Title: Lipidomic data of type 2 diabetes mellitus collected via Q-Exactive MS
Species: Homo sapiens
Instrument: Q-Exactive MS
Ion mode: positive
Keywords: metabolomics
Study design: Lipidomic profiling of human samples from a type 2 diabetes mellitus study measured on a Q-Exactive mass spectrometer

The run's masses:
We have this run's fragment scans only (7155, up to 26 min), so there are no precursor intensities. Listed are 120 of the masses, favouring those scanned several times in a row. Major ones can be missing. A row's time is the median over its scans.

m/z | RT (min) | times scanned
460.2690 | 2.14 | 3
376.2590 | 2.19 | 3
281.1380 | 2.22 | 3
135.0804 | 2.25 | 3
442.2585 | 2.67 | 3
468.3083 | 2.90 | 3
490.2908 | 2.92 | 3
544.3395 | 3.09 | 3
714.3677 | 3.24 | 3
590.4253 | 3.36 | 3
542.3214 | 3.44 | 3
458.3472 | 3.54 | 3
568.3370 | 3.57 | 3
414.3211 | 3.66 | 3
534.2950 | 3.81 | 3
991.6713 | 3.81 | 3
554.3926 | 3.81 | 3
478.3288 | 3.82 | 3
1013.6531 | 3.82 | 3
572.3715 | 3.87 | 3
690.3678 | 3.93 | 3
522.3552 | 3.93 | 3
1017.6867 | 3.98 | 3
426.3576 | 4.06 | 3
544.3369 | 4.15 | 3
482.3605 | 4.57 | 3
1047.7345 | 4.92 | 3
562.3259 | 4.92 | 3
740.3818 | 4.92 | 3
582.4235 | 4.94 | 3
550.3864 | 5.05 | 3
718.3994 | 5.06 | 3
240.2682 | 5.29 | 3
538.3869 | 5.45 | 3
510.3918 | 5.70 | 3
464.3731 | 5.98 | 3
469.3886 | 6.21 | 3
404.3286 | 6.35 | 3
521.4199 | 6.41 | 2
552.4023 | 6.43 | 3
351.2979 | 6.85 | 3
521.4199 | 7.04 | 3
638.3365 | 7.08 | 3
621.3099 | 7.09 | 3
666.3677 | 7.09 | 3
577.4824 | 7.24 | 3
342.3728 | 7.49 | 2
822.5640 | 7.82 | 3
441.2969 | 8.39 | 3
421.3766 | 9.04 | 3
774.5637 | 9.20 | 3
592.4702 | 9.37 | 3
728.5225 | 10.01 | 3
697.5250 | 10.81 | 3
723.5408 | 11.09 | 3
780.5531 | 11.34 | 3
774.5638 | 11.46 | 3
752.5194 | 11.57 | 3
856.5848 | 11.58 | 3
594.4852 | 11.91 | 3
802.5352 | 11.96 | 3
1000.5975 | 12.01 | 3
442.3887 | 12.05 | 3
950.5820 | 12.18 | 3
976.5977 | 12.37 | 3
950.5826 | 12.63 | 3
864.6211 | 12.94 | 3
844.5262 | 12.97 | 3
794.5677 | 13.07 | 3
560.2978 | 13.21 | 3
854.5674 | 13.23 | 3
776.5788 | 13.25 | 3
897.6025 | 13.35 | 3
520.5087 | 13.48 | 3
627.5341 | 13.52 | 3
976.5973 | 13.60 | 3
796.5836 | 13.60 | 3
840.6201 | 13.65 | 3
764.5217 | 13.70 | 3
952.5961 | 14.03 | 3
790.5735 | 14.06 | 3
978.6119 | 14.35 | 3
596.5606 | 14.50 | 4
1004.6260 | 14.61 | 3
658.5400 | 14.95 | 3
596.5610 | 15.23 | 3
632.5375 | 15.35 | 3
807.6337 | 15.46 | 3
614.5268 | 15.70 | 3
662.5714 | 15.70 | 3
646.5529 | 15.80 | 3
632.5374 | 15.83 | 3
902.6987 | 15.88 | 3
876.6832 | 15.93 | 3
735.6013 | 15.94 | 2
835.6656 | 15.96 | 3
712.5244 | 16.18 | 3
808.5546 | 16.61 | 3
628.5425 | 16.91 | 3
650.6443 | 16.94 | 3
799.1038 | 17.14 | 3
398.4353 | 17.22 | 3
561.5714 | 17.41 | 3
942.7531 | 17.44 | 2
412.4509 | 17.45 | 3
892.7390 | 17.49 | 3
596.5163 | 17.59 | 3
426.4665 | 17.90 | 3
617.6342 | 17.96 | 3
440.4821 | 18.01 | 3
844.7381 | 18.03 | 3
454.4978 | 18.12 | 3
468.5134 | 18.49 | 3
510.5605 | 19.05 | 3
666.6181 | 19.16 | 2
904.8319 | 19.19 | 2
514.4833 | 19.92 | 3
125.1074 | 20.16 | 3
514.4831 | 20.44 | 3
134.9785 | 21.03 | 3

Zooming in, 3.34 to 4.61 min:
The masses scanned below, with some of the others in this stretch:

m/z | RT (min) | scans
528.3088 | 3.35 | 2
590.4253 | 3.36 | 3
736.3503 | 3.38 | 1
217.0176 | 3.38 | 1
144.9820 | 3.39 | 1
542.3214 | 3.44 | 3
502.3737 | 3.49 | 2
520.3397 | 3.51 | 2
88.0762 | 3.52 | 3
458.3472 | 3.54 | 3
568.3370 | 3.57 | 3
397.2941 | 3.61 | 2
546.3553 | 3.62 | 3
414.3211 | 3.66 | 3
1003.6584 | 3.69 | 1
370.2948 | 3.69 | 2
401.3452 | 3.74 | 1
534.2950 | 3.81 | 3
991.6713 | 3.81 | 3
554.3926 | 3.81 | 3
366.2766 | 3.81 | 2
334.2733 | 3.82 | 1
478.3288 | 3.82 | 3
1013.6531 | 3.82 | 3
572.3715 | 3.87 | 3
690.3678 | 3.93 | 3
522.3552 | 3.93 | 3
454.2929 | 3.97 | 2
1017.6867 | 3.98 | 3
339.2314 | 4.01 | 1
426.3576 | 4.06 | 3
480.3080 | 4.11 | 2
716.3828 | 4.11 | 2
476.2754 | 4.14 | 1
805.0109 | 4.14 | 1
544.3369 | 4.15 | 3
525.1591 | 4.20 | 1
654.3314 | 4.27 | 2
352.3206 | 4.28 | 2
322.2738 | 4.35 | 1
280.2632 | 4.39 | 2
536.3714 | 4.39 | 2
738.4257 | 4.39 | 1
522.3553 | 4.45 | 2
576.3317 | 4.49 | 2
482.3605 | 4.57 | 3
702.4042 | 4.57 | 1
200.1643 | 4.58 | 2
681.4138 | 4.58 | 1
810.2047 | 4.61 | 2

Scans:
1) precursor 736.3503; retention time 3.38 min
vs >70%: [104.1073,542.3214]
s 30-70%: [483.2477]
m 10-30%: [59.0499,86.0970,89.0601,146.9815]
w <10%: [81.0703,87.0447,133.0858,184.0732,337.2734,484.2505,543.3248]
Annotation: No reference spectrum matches. No formula scored well. Fragments with one fitting formula: 133.0858 C6H13O3+, 104.1073 C5H14NO+, 89.0601 C4H9O2+, 86.0970 C5H12N+. Commonly read as 104.1073 (choline), 89.0601 (polyethylene glycol unit), though other structures fit.

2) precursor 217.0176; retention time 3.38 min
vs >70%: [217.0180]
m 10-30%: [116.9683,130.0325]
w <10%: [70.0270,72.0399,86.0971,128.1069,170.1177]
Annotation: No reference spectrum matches. No formula scored well.

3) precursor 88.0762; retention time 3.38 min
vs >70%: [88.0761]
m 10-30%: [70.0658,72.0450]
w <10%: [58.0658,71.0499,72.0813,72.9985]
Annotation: Likely formula C4H9NO ([M+H]+, ion C4H10NO+).
Peak formulas, by exact mass:
- 88.0761 C4H10NO+ precursor
- 72.0450 C3H6NO+
- 70.0658 C4H8N+
- 58.0658 C3H8N+

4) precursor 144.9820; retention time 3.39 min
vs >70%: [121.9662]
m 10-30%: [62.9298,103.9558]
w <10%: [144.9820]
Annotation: Likely inorganic or metal-containing ion.

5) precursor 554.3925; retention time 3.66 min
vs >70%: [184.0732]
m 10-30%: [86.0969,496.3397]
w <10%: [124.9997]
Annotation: Likely formula C26H53N2O7P ([M+NH4]+, ion C26H57N3O7P+).
Peak formulas, by exact mass:
- 496.3397 C24H51NO7P+
- 184.0732 C5H15NO4P+
- 124.9997 C2H6O4P+
- 86.0969 C5H12N+

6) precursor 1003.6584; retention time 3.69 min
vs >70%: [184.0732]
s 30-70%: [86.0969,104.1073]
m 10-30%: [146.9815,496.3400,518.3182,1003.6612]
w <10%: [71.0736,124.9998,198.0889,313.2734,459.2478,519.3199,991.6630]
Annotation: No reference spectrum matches. No formula scored well. Fragments with one fitting formula: 104.1073 C5H14NO+, 86.0969 C5H12N+. Commonly read as 104.1073 (choline), though other structures fit.

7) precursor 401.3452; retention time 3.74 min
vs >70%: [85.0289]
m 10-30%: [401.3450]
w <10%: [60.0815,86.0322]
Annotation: Tentative composition C23H46NO4+. What was isolated is the M+1 isotope of that ion.

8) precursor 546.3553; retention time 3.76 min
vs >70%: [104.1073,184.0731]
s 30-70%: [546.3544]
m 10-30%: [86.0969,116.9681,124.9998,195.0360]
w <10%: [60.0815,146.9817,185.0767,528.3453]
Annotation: A weak lead: LPC 20:3, C28H52NO7P, [M+H]+.
Peak formulas, by exact mass:
- 546.3544 C28H53NO7P+ precursor
- 528.3453 C28H51NO6P+
- 184.0731 C5H15NO4P+
- 124.9998 C2H6O4P+
- 104.1073 C5H14NO+
- 86.0969 C5H12N+
- 60.0815 C3H10N+

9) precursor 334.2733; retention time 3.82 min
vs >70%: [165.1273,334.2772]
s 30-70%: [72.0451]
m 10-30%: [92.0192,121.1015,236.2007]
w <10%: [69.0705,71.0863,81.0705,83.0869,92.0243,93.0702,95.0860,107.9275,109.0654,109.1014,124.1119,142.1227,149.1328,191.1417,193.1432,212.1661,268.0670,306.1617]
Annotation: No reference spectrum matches. Candidate ion formulas, none certain: C21H36NO2+ 0.54. If right, neutral C21H35NO2, [M+H]+. Assuming C21H36NO2+: fragments: 236.2007 C15H26NO+, 165.1273 C11H17O+, 149.1328 C11H17+, 142.1227 C8H16NO+, 124.1119 C8H14N+, 121.1015 C9H13+, 109.1014 C8H13+, 109.0654 C7H9O+, 95.0860 C7H11+, 93.0702 C7H9+, 81.0705 C6H9+, 72.0451 C3H6NO+, 71.0863 C5H11+, 69.0705 C5H9+.

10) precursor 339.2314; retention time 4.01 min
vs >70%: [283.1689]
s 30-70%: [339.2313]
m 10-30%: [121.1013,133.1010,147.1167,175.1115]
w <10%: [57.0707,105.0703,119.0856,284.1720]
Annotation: Composition C23H31O2+; not identified further.

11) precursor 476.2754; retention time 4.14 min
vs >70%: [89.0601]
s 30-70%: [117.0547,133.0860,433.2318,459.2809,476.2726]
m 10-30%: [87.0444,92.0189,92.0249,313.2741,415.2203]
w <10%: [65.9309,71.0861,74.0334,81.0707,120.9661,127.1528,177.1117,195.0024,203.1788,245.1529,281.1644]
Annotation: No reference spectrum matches. No formula scored well. Fragments with one fitting formula: 133.0860 C6H13O3+, 117.0547 C5H9O3+, 92.0249 C4H2N3+, 89.0601 C4H9O2+, 87.0444 C4H7O2+, 71.0861 C5H11+. Commonly read as 133.0860 (polyethylene glycol unit), 89.0601 (polyethylene glycol unit), though other structures fit.

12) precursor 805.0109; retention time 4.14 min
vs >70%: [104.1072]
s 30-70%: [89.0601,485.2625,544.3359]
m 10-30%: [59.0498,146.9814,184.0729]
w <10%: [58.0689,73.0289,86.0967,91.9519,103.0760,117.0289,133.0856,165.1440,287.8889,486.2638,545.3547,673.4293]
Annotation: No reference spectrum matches. No formula scored well. Fragments with one fitting formula: 104.1072 C5H14NO+, 103.0760 C5H11O2+, 89.0601 C4H9O2+, 86.0967 C5H12N+, 73.0289 C3H5O2+. Commonly read as 104.1072 (choline), 89.0601 (polyethylene glycol unit), though other structures fit.

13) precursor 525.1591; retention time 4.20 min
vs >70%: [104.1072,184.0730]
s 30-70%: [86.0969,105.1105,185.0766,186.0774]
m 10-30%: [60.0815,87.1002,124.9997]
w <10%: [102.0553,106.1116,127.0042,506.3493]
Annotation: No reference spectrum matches. No formula scored well. Fragments with one fitting formula: 104.1072 C5H14NO+, 86.0969 C5H12N+. Commonly read as 104.1072 (choline), though other structures fit.

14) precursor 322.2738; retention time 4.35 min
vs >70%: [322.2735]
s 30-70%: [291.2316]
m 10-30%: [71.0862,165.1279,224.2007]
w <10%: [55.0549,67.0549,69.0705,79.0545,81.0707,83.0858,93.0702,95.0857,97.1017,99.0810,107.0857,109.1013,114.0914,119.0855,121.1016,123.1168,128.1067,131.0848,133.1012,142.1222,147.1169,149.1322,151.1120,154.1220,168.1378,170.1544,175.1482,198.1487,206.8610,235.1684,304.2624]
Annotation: Likely formula C20H35NO2 ([M+H]+, ion C20H36NO2+). Likely class: Fatty Acyls.
Peak formulas, by exact mass:
- 322.2735 C20H36NO2+ precursor
- 224.2007 C14H26NO+
- 198.1487 C11H20NO2+
- 175.1482 C13H19+
- 168.1378 C10H18NO+
- 165.1279 C11H17O+
- 149.1322 C11H17+
- 147.1169 C11H15+
- 142.1222 C8H16NO+
- 133.1012 C10H13+
- 128.1067 C7H14NO+
- 123.1168 C9H15+
- 121.1016 C9H13+
- 119.0855 C9H11+
- 114.0914 C6H12NO+
- 109.1013 C8H13+
- 107.0857 C8H11+
- 99.0810 C6H11O+
- 97.1017 C7H13+
- 95.0857 C7H11+
- 93.0702 C7H9+
- 83.0858 C6H11+
- 81.0707 C6H9+
- 71.0862 C5H11+
- 69.0705 C5H9+
- 67.0549 C5H7+
- 55.0549 C4H7+
Ranked candidates for C20H35NO2 [M+H]+:
- 10% CCCCCc1cc(C)c(CCCCCCCCC(=O)NC)o1 (in silico)
- 90% none of these

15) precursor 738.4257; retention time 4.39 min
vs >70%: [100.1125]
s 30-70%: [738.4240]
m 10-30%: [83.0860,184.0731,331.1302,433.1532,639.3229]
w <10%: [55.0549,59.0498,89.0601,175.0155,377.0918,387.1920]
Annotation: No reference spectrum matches. No formula scored well. Fragments with one fitting formula: 100.1125 C6H14N+, 89.0601 C4H9O2+, 83.0860 C6H11+.

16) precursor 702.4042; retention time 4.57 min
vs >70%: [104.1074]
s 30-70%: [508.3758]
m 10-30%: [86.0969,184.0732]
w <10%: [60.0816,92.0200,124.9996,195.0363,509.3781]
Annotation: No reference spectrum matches. No formula scored well. Fragments with one fitting formula: 104.1074 C5H14NO+, 86.0969 C5H12N+. Commonly read as 104.1074 (choline), though other structures fit.

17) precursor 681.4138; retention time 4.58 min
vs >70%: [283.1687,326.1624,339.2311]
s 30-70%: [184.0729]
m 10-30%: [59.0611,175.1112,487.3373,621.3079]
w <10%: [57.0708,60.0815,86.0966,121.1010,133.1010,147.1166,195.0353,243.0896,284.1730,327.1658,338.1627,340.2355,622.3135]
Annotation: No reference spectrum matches. No formula scored well. Fragments with one fitting formula: 121.1010 C9H13+, 60.0815 C3H10N+.

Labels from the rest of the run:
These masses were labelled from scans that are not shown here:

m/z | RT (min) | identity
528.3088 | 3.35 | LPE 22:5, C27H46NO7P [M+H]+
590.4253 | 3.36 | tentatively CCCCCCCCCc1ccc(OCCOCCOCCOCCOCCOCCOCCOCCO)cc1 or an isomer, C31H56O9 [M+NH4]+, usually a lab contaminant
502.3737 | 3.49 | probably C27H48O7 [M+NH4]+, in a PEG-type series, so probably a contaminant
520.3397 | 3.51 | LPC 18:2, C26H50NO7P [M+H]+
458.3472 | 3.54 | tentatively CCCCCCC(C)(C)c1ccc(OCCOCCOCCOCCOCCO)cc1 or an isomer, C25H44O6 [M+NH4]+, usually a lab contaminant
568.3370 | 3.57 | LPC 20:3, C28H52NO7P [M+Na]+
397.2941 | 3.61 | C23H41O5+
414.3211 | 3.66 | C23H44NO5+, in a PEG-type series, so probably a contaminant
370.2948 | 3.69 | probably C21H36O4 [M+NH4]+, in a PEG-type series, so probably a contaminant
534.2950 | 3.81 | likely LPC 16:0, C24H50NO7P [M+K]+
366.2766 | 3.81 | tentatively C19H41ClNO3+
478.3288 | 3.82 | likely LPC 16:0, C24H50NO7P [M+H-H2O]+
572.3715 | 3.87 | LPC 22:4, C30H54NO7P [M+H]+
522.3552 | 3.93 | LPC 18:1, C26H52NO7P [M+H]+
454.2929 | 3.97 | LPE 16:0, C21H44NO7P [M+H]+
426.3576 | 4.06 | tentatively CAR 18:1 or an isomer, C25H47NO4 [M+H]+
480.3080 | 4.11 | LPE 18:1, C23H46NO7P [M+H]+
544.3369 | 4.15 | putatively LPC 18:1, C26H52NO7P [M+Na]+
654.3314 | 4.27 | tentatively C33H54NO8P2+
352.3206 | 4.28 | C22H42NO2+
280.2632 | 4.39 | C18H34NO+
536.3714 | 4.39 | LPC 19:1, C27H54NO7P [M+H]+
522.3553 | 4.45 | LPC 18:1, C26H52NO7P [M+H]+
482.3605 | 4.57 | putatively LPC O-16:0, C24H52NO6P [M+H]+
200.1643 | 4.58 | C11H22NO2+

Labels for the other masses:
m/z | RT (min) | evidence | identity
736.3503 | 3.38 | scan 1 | unknown
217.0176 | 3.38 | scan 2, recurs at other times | unknown (perhaps background, or a peak's tail)
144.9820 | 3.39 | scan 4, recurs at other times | probably an inorganic or metal-containing ion (perhaps background, or a peak's tail)
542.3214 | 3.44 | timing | probably [M+Na]+ of the molecule that gives 520.3397 (LPC 18:2)
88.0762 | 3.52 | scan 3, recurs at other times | probably C4H9NO [M+H]+ (perhaps background, or a peak's tail)
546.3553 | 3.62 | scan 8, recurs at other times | tentatively LPC 20:3, C28H52NO7P [M+H]+ (perhaps background, or a peak's tail)
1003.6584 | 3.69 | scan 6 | unknown
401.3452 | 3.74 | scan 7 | perhaps an isotope peak of C23H46NO4+
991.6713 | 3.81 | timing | probably [2M+H]+ of the molecule that gives 534.2950 (likely LPC 16:0)
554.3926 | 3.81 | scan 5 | probably C26H53N2O7P [M+NH4]+
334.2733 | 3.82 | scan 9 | unknown
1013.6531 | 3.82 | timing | probably [2M+Na]+ of the molecule that gives 534.2950 (likely LPC 16:0)
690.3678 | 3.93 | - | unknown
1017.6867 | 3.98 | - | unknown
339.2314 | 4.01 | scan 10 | probably C23H31O2+
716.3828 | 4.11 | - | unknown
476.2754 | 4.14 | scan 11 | unknown
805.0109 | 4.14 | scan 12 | unknown
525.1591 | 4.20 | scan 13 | unknown
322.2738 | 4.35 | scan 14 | probably C20H35NO2 [M+H]+
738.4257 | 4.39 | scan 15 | unknown
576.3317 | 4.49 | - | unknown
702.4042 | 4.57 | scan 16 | unknown
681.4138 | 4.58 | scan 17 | unknown
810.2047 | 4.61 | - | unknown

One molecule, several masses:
- At 3.51 min, 2 masses probably come from one molecule, LPC 18:2 (C26H50NO7P): 520.3397 [M+H]+ and 542.3214 [M+Na]+.
- At 3.81 min, 3 masses probably come from one molecule, likely LPC 16:0 (C24H50NO7P): 534.2950 [M+K]+, 991.6713 [2M+H]+ and 1013.6531 [2M+Na]+.